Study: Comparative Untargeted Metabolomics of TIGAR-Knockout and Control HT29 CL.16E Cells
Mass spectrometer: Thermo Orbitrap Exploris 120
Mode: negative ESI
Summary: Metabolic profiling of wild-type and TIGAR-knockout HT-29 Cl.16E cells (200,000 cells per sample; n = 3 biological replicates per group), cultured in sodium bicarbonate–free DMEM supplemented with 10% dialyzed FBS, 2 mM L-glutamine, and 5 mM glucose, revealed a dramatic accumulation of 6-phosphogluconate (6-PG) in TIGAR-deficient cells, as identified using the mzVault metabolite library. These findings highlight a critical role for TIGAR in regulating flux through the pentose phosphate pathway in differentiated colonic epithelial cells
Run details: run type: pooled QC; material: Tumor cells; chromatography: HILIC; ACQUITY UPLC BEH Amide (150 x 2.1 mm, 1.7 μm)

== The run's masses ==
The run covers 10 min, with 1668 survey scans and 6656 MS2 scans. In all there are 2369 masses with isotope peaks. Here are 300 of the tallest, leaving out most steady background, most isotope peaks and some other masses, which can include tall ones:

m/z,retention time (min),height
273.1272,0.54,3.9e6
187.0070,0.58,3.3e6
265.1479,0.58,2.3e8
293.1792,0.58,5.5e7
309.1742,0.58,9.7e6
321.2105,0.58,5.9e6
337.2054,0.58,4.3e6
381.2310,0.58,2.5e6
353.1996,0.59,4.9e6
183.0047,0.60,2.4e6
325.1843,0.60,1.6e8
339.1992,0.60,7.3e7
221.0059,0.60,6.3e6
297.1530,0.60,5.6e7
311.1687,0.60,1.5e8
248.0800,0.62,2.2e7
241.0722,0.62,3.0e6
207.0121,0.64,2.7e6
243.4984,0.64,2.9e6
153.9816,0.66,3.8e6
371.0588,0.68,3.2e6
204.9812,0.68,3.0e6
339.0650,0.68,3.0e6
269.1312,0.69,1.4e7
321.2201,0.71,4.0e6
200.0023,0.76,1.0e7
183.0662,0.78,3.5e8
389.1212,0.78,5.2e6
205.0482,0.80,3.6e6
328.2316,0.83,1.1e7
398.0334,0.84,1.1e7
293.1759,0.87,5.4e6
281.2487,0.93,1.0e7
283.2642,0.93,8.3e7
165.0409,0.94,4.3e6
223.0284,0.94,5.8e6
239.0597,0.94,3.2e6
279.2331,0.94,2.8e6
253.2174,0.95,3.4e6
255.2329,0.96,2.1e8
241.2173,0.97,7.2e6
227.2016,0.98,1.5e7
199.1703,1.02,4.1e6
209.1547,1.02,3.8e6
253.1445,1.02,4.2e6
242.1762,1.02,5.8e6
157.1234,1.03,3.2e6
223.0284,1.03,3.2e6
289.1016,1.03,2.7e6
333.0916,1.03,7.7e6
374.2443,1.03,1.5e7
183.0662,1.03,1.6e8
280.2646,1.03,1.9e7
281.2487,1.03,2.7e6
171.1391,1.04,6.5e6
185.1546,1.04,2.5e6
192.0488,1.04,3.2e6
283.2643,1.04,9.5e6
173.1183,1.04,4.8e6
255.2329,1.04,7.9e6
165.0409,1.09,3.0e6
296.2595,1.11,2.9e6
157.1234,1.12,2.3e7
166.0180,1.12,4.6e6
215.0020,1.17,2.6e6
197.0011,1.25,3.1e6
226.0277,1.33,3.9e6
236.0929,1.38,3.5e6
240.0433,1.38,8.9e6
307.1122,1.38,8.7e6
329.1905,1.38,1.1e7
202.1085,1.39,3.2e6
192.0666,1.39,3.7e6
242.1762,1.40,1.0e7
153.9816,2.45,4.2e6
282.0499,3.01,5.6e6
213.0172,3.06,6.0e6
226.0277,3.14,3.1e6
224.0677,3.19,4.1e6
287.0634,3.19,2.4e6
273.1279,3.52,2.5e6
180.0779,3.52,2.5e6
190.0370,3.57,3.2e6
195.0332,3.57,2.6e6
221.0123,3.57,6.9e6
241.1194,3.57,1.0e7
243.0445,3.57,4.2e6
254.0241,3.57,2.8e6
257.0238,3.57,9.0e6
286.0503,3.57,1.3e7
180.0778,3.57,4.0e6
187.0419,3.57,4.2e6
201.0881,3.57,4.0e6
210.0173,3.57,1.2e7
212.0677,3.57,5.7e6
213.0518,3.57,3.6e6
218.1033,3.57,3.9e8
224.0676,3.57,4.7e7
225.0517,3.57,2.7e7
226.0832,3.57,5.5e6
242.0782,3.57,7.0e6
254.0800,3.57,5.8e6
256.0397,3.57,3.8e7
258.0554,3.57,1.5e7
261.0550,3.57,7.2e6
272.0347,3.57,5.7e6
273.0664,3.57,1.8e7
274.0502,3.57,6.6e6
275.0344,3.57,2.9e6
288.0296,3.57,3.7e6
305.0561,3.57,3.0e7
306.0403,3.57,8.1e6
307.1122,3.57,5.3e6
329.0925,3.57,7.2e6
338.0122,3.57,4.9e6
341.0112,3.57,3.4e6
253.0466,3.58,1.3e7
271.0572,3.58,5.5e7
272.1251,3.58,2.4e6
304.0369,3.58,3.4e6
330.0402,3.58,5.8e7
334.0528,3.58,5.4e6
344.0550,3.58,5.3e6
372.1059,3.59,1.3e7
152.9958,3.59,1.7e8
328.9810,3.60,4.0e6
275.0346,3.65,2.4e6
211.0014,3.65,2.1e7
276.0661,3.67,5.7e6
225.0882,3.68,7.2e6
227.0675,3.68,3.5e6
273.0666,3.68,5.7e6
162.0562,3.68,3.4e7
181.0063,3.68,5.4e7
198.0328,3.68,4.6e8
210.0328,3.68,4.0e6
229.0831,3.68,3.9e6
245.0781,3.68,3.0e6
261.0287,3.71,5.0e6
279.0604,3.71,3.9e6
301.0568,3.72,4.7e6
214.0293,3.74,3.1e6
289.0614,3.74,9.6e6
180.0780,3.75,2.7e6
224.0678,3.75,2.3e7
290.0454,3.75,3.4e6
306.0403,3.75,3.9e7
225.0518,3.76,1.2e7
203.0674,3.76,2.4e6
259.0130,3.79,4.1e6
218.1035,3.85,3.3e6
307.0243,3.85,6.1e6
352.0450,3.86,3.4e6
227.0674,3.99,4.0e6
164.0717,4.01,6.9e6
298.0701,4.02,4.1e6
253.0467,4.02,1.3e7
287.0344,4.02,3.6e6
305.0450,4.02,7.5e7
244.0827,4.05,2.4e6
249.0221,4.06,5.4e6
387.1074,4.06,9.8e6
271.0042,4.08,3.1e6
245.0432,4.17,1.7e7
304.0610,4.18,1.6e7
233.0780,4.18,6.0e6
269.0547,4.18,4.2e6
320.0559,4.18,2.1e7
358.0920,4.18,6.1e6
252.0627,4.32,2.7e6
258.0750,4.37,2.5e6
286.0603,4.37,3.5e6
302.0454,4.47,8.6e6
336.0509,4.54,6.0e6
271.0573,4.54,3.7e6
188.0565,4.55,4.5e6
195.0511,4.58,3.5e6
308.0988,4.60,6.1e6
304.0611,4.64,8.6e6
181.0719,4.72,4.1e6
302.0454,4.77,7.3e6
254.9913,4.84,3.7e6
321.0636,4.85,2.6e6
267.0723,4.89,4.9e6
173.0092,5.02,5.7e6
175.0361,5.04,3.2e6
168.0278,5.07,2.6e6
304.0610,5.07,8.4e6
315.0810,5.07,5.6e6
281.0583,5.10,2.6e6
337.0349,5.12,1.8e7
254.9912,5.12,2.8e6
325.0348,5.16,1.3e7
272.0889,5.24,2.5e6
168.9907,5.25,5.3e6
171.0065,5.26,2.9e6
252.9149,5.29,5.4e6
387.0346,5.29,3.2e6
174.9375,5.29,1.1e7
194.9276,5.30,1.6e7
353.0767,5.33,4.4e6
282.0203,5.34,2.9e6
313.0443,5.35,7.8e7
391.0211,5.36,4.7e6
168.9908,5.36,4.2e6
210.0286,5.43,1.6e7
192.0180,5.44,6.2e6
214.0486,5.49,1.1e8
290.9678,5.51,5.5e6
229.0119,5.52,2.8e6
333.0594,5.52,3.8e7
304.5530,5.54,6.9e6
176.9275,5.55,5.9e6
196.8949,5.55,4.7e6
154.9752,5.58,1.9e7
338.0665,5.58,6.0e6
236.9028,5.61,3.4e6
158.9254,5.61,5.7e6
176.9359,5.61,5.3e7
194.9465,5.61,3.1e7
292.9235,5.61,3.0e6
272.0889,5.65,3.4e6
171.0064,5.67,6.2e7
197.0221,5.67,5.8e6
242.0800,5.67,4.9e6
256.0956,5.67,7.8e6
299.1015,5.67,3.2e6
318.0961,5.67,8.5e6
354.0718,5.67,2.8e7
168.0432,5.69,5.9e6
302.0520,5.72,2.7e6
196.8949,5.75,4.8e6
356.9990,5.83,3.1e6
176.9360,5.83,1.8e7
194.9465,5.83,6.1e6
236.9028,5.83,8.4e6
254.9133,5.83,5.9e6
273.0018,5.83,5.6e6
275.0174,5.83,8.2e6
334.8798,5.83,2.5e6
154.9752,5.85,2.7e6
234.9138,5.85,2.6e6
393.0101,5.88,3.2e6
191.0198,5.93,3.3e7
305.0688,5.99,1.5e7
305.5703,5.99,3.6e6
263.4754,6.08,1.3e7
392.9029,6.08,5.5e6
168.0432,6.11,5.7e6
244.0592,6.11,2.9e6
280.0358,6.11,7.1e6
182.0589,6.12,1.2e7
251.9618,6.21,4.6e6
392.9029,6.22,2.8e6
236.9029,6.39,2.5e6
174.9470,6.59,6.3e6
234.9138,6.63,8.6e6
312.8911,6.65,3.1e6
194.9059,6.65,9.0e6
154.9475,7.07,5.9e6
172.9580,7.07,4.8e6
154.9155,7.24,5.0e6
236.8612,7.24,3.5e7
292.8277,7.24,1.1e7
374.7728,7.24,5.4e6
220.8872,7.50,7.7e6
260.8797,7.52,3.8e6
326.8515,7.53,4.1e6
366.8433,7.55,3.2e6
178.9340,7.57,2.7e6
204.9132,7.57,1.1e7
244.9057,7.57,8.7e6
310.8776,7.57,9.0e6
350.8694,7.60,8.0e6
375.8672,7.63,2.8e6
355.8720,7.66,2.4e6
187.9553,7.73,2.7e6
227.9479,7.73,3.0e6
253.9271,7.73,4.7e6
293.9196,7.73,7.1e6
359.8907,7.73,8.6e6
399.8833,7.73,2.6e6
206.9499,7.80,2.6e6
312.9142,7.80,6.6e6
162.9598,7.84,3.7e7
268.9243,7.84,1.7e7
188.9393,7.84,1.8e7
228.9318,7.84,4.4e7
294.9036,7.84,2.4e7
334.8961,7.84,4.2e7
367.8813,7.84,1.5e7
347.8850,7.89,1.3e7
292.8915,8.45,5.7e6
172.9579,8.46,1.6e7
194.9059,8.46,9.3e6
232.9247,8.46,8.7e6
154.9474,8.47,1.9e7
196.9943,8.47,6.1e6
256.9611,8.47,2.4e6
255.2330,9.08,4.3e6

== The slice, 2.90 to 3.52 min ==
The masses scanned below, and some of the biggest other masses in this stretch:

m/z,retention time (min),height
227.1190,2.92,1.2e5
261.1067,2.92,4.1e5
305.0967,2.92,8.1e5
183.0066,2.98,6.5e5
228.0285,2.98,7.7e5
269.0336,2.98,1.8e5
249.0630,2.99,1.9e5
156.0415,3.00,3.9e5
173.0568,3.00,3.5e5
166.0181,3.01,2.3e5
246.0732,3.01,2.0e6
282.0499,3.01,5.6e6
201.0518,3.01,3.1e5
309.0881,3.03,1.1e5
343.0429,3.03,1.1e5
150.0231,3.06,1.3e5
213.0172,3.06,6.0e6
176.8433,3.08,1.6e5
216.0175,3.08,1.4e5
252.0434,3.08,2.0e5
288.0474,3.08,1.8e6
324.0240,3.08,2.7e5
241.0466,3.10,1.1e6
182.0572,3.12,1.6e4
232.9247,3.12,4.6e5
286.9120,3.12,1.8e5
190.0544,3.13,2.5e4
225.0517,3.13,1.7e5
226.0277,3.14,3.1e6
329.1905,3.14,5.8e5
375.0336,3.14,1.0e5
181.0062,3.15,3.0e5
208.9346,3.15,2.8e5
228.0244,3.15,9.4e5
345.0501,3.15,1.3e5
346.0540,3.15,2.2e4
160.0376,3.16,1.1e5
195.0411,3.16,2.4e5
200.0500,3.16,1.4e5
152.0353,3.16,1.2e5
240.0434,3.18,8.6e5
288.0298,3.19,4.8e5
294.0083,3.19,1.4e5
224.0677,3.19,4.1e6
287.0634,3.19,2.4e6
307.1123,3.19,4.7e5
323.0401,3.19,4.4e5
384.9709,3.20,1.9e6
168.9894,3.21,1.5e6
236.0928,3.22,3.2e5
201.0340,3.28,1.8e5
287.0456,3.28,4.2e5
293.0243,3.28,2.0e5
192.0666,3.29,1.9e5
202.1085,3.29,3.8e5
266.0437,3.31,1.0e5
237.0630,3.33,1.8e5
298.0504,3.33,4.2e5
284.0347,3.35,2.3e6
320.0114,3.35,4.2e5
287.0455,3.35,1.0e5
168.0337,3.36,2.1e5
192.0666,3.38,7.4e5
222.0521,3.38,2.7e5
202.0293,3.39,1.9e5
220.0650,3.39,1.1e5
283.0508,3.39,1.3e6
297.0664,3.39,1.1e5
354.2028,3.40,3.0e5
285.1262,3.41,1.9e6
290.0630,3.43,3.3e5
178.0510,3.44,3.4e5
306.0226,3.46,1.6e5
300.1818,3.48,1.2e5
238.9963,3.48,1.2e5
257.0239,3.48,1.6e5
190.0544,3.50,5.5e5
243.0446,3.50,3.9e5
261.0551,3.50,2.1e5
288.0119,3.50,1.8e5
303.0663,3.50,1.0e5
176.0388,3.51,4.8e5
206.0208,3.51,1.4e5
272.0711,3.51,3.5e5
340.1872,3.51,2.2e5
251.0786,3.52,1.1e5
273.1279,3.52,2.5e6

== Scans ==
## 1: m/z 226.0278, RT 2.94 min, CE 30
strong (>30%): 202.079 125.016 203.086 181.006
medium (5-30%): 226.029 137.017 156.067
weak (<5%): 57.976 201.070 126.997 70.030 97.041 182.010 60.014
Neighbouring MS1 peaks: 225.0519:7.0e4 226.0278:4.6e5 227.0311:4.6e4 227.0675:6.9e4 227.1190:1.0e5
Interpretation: C10H9ClNO3-; most likely C10H10ClNO3 as [M-H]-. No structure assigned. Some main peaks are unassigned, so the spectrum may be mixed.

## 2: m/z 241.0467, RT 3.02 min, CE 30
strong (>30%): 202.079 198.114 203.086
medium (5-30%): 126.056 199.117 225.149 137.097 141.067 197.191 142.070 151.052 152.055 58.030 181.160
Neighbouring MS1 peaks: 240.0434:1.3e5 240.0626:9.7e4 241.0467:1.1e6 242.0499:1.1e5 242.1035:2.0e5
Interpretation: Ion formula C9H9N2O6-; adduct and structure open. A better scan would help confirm this. Some main peaks are unassigned, so the spectrum may be mixed.

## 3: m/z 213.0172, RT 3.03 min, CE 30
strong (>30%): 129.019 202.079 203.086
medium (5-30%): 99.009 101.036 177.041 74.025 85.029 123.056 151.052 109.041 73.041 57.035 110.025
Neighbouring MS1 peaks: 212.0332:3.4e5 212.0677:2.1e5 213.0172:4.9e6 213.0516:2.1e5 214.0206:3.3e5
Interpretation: Ion formula C6H10ClO6-; adduct and structure open. Some main peaks are unassigned, so the spectrum may be mixed.

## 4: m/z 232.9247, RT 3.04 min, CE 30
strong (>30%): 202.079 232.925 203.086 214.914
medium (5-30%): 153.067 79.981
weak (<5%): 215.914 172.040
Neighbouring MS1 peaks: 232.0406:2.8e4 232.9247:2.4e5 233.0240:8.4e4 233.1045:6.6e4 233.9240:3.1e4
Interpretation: Likely inorganic or metal-containing ion. A better scan would help confirm this. Estimated probability 0.78.

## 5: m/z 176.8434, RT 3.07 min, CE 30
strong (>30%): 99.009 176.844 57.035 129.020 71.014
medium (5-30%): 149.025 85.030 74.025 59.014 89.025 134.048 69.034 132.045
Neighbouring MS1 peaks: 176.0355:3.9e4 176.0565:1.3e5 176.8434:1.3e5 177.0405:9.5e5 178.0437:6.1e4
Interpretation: Unknown. The spectrum may be mixed.

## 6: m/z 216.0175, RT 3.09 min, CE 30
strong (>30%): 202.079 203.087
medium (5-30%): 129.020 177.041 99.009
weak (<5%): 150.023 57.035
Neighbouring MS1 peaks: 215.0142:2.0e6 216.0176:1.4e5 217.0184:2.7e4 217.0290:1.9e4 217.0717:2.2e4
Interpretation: Low-mass fragments fit 99.009 C4H3O3-.

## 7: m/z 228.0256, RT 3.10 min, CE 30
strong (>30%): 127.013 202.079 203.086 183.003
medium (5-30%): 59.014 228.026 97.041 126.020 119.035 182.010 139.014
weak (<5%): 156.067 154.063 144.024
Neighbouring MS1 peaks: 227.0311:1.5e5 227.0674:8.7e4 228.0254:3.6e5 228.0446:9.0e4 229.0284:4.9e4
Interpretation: Mass differences fit CH3NO to 183.003. Low-mass fragments fit 126.020 C5H4NO3-, 59.014 C2H3O2-.

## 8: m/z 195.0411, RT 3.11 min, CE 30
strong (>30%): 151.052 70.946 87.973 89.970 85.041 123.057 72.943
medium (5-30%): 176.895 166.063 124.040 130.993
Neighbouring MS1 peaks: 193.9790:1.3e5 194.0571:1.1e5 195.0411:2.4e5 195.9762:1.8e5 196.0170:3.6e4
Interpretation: Ion formula C8H7N2O4-; adduct and structure open. Some main peaks are unassigned, so the spectrum may be mixed.

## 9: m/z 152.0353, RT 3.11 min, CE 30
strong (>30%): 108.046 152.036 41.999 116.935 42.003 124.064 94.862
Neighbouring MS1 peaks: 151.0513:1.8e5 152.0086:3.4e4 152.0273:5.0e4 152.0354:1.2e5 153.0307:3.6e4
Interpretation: C7H6NO3-; most likely C7H7NO3 as [M-H]-. No structure assigned. Estimated probability 0.94.
Structure candidates for C7H7NO3 [M-H]-, most likely first:
  4-aminosalicylic acid, Nc1ccc(C(=O)O)c(O)c1 (0.21)
  3-amino-5-hydroxybenzoic acid, Nc1cc(O)cc(C(=O)O)c1 (0.04)
  3-aminosalicylic acid, Nc1cccc(C(=O)O)c1O (0.04)
  other (0.71)
Peak formulas, by exact mass:
  152.036 = precursor
  108.046 = C6H6NO- loss of CO2
  41.999 = CNO- loss of C6H6O2

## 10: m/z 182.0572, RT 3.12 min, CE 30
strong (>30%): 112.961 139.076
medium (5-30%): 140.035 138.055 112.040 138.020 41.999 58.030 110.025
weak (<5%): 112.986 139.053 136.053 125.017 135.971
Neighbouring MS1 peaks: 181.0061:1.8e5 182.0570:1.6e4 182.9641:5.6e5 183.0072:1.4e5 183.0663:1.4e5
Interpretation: Ion formula probably C7H8N3O3-. Another ion of the same compound would help confirm this. Some main peaks are unassigned, so the spectrum may be mixed. The spectrum may be mixed.

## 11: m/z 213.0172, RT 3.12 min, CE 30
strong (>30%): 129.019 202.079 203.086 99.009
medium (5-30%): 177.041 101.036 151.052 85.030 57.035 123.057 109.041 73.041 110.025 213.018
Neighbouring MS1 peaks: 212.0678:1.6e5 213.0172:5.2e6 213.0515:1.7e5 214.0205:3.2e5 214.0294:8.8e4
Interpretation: Ion formula C6H10ClO6-; adduct and structure open. Estimated probability 0.97.
Peak formulas, by exact mass:
  213.018 = precursor
  177.041 = C6H9O6- loss of HCl
  129.019 = C5H5O4-
  99.009 = C4H3O3-
  85.030 = C4H5O2- loss of C2H5ClO4
  57.035 = C3H5O- loss of C3H5ClO5

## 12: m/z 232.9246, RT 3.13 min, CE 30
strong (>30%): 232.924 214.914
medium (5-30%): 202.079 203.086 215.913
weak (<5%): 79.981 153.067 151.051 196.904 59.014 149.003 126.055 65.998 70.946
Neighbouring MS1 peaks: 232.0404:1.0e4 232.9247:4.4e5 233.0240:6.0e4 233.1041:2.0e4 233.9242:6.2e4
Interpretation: Likely inorganic or metal-containing ion. Estimated probability 0.80.

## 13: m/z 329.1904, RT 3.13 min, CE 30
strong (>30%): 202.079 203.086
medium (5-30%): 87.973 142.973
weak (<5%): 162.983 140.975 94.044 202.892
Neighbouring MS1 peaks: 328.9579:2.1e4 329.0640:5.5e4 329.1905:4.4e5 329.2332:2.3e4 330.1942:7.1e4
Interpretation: Reads as copper adduct ion (CuC18H34O-). Estimated probability 0.54.

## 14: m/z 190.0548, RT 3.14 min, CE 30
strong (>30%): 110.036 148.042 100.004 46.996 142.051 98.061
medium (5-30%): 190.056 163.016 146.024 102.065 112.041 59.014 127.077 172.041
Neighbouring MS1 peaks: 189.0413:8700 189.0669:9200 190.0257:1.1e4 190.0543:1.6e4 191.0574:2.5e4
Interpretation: Mass differences fit CH4S to 142.051. Low-mass fragments fit 142.051 C6H8NO3-, 112.041 C5H6NO2-, 100.004 C3H2NO3-, 98.061 C5H8NO-, 59.014 C2H3O2-. The spectrum may be mixed.

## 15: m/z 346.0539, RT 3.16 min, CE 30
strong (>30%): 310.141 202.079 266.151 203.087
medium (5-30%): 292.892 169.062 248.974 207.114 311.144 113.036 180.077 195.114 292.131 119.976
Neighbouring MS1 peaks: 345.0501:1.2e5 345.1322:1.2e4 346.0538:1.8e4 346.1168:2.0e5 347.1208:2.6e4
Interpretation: Low-mass fragments fit 169.062 C7H9N2O3-, 113.036 C4H5N2O2-. The spectrum may be mixed.

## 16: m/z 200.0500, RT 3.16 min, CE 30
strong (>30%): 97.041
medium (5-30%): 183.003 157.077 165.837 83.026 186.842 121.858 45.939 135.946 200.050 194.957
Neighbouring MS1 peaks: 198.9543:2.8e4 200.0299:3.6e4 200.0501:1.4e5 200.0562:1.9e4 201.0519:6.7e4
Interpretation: Low-mass fragments fit 97.041 C4H5N2O-.

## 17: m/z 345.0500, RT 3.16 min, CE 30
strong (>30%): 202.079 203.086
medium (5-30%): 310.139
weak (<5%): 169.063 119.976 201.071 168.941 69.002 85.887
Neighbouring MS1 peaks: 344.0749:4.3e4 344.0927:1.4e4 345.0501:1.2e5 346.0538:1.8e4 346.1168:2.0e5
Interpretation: Tentative formulas, best first: C18H18BrO2- 0.33.

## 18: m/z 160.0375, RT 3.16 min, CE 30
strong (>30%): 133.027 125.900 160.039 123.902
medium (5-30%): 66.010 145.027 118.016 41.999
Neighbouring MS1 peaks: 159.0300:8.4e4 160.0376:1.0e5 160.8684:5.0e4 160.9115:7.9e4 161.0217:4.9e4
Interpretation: C5H2N7-; most likely C5H3N7 as [M-H]-. No structure assigned. A better scan would help confirm this. Estimated probability 0.92.
Structure candidates for C5H3N7 [M-H]-, most likely first:
  N#CNc1nc(N)nc(C#N)n1 (in silico) (0.11)
  [4-(cyanoamino)-1,3,5-triazin-2-yl]cyanamide, N#CNc1ncnc(NC#N)n1 (0.06)
  N#Cc1nnc2ncnn2c1N (0.04)
  N#Cc1nc(-n2cnnc2)n[nH]1 (in silico) (0.03)
  other (0.76)

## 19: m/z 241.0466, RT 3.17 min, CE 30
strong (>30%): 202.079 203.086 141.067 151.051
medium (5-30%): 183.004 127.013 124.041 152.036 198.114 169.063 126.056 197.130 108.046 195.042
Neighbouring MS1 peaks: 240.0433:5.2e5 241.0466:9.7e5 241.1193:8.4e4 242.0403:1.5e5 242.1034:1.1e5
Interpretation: Ion formula C9H9N2O6-; adduct and structure open. Another ion of the same compound would help confirm this.

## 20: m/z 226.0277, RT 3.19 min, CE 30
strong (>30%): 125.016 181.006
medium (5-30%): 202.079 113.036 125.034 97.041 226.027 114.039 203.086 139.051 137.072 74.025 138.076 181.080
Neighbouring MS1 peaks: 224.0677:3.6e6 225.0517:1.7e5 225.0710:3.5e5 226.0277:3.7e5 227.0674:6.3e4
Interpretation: Ion formula probably C10H9ClNO3-. This spectrum alone may not be enough to confirm it. Estimated probability 0.64.
Peak formulas, by exact mass:
  226.027 = precursor
  181.006 = C9H6ClO2- loss of CH3NO
  125.016 = C7H6Cl- loss of C3H3NO3
  74.025 = C2H4NO2- loss of C8H5ClO

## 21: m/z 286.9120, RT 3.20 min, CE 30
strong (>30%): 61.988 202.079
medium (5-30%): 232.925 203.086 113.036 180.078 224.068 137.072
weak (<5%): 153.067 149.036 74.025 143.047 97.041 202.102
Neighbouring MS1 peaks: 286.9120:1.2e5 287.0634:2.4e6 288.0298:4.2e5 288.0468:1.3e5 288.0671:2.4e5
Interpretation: No confident match or formula. The spectrum may be mixed.

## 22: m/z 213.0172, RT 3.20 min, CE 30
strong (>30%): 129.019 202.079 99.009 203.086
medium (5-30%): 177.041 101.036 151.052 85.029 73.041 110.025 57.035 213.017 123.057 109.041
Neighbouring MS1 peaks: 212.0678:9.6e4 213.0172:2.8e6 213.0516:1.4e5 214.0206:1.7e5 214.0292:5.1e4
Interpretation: Ion formula C6H10ClO6-; adduct and structure open. Estimated probability 0.97.
Peak formulas, by exact mass:
  213.017 = precursor
  177.041 = C6H9O6- loss of HCl
  129.019 = C5H5O4-
  99.009 = C4H3O3-
  85.029 = C4H5O2- loss of C2H5ClO4
  57.035 = C3H5O- loss of C3H5ClO5

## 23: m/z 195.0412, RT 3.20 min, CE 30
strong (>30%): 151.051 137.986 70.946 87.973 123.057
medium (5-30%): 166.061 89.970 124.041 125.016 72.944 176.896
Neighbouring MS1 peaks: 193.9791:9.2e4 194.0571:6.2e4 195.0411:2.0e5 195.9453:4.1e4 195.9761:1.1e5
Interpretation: Ion formula C8H7N2O4-; adduct and structure open. Some main peaks are unassigned, so the spectrum may be mixed.

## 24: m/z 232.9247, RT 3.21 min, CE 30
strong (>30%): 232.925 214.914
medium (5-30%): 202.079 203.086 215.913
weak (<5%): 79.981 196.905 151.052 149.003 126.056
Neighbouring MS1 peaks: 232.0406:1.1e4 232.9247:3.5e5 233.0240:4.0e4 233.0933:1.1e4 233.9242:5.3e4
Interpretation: Likely inorganic or metal-containing ion. Estimated probability 0.80.

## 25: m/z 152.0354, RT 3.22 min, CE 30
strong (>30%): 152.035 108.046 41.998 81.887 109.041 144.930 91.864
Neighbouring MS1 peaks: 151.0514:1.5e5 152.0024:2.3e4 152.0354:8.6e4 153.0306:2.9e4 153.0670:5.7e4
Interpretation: C7H6NO3-; most likely C7H7NO3 as [M-H]-. No structure assigned.

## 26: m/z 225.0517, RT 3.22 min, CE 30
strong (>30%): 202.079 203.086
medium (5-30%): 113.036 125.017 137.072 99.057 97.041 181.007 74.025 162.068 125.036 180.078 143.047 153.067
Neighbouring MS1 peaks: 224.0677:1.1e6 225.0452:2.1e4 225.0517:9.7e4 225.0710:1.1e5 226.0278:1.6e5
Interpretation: Ion formula probably C9H9N2O5-. A better scan would help confirm this. Some main peaks are unassigned, so the spectrum may be mixed. The spectrum may be mixed.

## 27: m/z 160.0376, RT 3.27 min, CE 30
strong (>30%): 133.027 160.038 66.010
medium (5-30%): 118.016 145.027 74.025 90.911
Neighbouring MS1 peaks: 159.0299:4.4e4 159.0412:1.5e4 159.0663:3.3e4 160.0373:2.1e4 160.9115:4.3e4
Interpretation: C5H2N7-; most likely C5H3N7 as [M-H]-. No structure assigned. Estimated probability 0.97.
Structure candidates for C5H3N7 [M-H]-, most likely first:
  N#CNc1nc(N)nc(C#N)n1 (in silico) (0.13)
  [4-(cyanoamino)-1,3,5-triazin-2-yl]cyanamide, N#CNc1ncnc(NC#N)n1 (0.06)
  N#Cc1nnc2ncnn2c1N (0.04)
  N#Cc1nc(-n2cnnc2)n[nH]1 (in silico) (0.03)
  other (0.74)

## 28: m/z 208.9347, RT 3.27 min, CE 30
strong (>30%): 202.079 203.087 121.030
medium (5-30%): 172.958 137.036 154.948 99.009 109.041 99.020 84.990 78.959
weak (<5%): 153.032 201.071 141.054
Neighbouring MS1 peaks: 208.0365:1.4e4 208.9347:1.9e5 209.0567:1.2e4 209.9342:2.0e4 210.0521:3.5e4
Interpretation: Mass differences fit HCl to 172.958.

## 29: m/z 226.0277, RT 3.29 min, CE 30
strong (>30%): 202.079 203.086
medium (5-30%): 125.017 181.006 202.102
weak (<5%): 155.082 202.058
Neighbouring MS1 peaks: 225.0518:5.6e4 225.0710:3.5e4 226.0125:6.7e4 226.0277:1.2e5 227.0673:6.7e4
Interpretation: C10H9ClNO3-; most likely C10H10ClNO3 as [M-H]-. No structure assigned. Some main peaks are unassigned, so the spectrum may be mixed.

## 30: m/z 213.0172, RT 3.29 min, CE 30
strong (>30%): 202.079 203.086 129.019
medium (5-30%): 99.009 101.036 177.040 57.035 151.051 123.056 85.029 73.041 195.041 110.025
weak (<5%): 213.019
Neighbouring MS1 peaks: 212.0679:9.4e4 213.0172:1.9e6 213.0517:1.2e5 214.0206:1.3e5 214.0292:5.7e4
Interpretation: Ion formula C6H10ClO6-; adduct and structure open. Some main peaks are unassigned, so the spectrum may be mixed.

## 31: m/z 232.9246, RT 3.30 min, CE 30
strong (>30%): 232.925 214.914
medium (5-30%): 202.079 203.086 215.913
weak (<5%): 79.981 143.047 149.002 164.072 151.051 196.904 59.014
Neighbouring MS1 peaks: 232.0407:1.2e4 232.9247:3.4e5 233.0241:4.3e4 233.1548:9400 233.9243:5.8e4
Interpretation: Likely inorganic or metal-containing ion. Estimated probability 0.80.

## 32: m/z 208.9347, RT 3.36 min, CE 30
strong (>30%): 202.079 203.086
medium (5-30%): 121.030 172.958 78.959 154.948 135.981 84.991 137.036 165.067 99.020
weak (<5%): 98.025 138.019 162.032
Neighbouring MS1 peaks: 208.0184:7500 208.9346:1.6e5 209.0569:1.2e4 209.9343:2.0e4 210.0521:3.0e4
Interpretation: Mass differences fit HCl to 172.958.

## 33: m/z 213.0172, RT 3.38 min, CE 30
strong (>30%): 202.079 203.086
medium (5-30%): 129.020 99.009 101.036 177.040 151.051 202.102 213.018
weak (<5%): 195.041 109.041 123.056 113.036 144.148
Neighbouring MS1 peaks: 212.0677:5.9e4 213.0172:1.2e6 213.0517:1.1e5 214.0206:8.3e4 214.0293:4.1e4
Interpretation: Ion formula C6H10ClO6-; adduct and structure open. A better scan would help confirm this. Some main peaks are unassigned, so the spectrum may be mixed.

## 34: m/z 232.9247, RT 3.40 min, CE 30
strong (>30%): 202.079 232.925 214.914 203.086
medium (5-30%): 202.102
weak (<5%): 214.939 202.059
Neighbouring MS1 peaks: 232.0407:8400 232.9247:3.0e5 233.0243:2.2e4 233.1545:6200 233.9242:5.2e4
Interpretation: Likely inorganic or metal-containing ion. A better scan would help confirm this. Estimated probability 0.78.

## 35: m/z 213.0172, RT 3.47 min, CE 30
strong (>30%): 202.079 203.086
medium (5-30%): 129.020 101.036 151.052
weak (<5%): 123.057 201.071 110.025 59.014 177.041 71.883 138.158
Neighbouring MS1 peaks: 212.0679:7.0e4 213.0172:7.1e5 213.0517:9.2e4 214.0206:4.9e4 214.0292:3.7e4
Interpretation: Ion formula C6H10ClO6-; adduct and structure open. A better scan would help confirm this. Some main peaks are unassigned, so the spectrum may be mixed.

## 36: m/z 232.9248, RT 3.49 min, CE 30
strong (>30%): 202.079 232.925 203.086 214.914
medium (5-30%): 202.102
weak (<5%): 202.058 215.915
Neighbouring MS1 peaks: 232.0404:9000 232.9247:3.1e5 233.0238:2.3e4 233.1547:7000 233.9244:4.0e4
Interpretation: Likely inorganic or metal-containing ion. A better scan would help confirm this. Estimated probability 0.78.

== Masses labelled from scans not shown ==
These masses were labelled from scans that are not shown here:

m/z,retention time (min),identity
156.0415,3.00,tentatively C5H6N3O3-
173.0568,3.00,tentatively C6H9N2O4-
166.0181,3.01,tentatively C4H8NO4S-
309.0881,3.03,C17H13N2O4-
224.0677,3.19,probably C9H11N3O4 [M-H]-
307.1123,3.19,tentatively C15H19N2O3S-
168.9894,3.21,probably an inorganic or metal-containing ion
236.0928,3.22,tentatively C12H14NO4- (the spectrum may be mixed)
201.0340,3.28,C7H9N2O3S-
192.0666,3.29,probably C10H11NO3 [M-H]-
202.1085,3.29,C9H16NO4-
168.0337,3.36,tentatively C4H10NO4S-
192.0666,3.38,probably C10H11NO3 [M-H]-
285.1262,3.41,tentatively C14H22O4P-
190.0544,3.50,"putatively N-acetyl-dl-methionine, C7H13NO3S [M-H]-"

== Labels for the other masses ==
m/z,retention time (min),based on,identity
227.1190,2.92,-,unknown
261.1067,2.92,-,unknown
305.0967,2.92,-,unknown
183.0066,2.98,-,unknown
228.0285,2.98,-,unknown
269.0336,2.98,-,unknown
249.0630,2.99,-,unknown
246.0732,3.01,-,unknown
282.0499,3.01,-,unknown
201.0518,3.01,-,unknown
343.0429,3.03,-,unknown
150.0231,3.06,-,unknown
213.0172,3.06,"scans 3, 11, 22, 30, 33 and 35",probably C6H10ClO6- (the spectrum may be mixed)
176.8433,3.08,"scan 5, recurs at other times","unknown (perhaps background, or a peak's tail)"
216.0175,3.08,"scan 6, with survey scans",probably an isotope peak of 213.0172
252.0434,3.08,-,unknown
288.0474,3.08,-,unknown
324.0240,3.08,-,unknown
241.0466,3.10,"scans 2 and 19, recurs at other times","probably C9H9N2O6- (the spectrum may be mixed) (perhaps background, or a peak's tail)"
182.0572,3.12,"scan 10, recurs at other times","tentatively C7H8N3O3- (the spectrum may be mixed) (perhaps background, or a peak's tail)"
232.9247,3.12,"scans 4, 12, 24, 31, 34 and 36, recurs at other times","probably an inorganic or metal-containing ion (perhaps background, or a peak's tail)"
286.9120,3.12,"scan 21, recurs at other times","unknown (perhaps background, or a peak's tail)"
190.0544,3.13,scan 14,unknown
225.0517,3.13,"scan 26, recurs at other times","tentatively C9H9N2O5- (the spectrum may be mixed) (perhaps background, or a peak's tail)"
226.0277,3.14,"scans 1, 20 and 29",probably C10H10ClNO3 [M-H]- (the spectrum may be mixed)
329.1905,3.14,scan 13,probably a copper adduct ion
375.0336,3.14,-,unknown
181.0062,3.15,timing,probably an in-source fragment of the molecule that gives 226.0277 (C10H10ClNO3)
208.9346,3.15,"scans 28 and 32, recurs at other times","unknown (perhaps background, or a peak's tail)"
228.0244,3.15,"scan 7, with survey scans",probably an isotope peak of 226.0277
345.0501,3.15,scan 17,unknown
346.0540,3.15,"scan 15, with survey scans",probably an isotope peak of 345.0501
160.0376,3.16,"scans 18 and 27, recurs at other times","probably C5H3N7 [M-H]- (perhaps background, or a peak's tail)"
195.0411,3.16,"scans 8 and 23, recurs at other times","probably C8H7N2O4- (the spectrum may be mixed) (perhaps background, or a peak's tail)"
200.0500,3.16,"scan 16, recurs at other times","unknown (perhaps background, or a peak's tail)"
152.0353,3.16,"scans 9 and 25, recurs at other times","probably C7H7NO3 [M-H]- (perhaps background, or a peak's tail)"
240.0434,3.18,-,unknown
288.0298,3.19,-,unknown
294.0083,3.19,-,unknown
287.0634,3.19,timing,probably [M+NO3]- of the molecule that gives 224.0677 (C9H11N3O4)
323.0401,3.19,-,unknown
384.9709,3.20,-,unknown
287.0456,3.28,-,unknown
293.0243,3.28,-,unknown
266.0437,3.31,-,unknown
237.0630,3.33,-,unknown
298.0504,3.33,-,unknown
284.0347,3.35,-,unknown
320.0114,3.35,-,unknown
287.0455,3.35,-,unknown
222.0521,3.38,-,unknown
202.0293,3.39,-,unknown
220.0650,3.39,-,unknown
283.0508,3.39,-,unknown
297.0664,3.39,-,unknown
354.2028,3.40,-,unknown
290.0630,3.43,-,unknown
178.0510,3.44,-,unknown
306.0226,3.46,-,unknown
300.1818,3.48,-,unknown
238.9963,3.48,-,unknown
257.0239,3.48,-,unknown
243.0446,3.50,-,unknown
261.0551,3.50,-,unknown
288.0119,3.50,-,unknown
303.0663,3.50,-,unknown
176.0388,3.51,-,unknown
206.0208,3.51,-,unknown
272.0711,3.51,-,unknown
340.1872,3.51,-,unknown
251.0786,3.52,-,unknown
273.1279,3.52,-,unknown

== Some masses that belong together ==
- At 3.14 min, 2 masses probably come from one molecule, C10H10ClNO3: 226.0277 [M-H]- and 181.0062 fragment.
- At 3.19 min, 2 masses probably come from one molecule, C9H11N3O4: 224.0677 [M-H]- and 287.0634 [M+NO3]-.